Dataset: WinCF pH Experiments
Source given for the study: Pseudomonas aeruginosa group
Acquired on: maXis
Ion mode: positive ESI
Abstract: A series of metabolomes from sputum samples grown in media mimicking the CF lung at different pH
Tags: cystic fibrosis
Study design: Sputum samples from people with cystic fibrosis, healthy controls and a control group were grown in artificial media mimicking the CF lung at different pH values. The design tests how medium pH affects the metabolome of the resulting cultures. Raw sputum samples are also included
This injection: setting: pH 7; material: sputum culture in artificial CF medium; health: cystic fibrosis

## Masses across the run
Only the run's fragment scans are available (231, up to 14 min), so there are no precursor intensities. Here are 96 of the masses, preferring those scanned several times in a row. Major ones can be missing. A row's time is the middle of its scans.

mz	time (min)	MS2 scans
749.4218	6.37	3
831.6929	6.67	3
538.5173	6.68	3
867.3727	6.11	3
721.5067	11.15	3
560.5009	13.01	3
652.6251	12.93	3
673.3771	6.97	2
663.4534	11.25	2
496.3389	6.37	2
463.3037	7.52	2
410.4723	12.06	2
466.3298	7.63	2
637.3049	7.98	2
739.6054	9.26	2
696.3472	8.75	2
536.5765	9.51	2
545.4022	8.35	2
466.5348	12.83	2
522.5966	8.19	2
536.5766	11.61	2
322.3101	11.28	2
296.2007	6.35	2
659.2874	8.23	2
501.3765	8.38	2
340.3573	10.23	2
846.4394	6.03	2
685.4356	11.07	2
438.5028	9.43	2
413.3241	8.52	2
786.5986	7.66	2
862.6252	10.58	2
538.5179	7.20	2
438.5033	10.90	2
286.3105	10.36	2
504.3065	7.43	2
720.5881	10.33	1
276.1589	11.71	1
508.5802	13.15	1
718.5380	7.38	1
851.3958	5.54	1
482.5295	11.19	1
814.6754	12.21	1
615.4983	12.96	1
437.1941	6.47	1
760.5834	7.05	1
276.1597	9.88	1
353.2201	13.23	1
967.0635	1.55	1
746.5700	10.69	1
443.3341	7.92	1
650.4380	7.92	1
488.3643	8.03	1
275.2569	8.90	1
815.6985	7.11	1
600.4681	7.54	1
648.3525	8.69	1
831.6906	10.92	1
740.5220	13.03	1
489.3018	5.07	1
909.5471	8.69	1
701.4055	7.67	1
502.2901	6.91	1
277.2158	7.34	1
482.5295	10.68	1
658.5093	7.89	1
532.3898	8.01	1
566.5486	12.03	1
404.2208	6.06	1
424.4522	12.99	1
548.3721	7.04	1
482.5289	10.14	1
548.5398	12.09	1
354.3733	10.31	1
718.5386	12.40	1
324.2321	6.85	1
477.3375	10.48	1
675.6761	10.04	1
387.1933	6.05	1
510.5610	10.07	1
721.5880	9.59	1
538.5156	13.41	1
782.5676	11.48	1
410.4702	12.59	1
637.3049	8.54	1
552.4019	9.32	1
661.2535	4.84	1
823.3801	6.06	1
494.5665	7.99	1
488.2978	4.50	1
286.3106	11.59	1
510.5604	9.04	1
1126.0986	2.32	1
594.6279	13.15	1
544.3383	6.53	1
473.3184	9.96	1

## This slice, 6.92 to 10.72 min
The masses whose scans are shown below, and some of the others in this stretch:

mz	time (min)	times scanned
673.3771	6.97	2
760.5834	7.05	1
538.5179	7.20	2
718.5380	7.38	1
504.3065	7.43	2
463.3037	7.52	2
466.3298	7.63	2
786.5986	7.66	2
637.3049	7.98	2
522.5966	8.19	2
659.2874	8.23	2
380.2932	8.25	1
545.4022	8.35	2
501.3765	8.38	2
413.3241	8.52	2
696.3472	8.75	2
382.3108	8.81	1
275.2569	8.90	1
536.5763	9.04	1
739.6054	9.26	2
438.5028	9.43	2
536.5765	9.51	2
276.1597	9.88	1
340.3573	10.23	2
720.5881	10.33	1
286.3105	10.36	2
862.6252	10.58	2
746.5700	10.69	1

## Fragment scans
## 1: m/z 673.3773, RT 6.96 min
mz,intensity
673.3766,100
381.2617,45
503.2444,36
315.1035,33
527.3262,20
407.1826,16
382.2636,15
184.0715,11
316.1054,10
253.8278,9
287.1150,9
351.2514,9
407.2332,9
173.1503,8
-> Ion C32H58NaO13+, likely [M+Na]+ of C32H58O13; structure open.

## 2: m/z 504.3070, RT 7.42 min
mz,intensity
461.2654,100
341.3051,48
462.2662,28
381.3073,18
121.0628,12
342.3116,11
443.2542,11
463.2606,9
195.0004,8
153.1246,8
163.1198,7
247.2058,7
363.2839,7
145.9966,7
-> Probably LPE 18:0, C23H48NO7P, as [M+Na]+.

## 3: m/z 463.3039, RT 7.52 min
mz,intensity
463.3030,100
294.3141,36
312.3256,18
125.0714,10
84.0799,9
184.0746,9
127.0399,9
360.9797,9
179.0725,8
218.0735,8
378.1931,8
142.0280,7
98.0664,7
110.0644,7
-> Fragments with one fitting formula: 125.0714 C6H9N2O+, 84.0799 C5H10N+. Often a marker: 84.0799 (lysine or pipecolate immonium); isomers are possible. No formula scored well. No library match.

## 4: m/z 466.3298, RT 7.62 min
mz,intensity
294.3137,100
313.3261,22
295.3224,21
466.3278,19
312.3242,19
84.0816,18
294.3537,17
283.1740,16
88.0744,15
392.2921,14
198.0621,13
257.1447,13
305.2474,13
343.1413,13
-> Ion formula probably C23H49NO6P+.

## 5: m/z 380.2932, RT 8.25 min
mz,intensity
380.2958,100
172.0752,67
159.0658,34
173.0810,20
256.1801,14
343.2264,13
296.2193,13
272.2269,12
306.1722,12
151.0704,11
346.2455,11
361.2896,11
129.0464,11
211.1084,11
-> Formula candidates: C19H43NO4P+, score 0.25. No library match.

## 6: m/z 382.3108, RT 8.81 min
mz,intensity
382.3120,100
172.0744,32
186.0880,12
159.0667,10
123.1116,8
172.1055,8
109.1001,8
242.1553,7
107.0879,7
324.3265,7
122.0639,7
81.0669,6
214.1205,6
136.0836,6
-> Ion formula probably C26H40NO+.

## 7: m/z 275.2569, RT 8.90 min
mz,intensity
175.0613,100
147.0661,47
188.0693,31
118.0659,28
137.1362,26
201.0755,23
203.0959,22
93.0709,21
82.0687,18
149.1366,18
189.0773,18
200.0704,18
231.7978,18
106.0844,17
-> No formula scored well. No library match.

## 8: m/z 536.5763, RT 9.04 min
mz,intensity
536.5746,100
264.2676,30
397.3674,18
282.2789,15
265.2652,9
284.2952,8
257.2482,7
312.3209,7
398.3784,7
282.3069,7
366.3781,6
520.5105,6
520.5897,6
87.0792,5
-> Ion formula probably C36H74NO+. A better scan would help confirm this.

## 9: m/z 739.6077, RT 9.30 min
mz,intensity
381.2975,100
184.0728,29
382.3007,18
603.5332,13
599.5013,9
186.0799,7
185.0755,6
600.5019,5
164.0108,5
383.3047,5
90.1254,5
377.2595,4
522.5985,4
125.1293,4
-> The ion is C42H84NaO8+. A better scan would help confirm this.

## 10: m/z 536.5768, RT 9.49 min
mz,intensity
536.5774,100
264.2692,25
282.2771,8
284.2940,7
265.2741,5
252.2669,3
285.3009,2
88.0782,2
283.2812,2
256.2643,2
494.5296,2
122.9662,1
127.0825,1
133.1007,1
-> Ion formula probably C36H74NO+.
Candidates for C36H73NO [M+H]+, with the chance of each: 13% N-octadecyloctadecanamide, CCCCCCCCCCCCCCCCCCNC(=O)CCCCCCCCCCCCCCCCC; 4% 15-amino-16-hexyl-15,16-dimethyloctacosan-14-one, CCCCCCCCCCCCCC(=O)C(C)(N)C(C)(CCCCCC)CCCCCCCCCCCC; 83% other

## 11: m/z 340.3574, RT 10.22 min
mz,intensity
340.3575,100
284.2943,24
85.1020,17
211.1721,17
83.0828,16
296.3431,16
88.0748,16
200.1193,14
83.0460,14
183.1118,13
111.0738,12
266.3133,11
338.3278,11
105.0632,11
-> Losses from the precursor: C4H8 to 284.2943. Ion formula probably C22H46NO+. Some main peaks are unassigned, so the spectrum may be mixed.

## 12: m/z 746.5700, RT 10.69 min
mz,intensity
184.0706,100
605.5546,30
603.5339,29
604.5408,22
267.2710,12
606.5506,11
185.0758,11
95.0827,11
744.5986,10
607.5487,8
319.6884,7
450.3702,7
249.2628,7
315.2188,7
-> The ion is C41H81NO8P+.

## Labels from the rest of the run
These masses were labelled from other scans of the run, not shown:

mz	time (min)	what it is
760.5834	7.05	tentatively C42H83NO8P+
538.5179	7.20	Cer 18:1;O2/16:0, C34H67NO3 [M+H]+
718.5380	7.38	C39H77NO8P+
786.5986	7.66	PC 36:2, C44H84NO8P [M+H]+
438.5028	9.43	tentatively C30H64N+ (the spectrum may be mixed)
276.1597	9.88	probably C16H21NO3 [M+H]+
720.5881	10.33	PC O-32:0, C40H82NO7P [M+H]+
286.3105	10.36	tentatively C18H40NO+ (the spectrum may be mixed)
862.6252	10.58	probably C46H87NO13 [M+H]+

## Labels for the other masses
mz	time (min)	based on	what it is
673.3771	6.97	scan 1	probably C32H58O13 [M+Na]+
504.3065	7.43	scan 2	likely LPE 18:0, C23H48NO7P [M+Na]+
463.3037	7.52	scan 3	unknown
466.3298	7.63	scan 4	tentatively C23H49NO6P+
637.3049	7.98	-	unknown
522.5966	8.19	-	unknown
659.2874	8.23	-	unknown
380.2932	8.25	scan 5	unknown
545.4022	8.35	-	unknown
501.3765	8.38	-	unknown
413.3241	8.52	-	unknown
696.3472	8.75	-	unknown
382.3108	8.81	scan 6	tentatively C26H40NO+
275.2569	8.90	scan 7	unknown
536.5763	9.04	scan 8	tentatively C36H74NO+
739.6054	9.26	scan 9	probably C42H84NaO8+
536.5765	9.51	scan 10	tentatively C36H74NO+
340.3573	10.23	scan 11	tentatively C22H46NO+ (the spectrum may be mixed)
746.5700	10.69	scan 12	probably C41H81NO8P+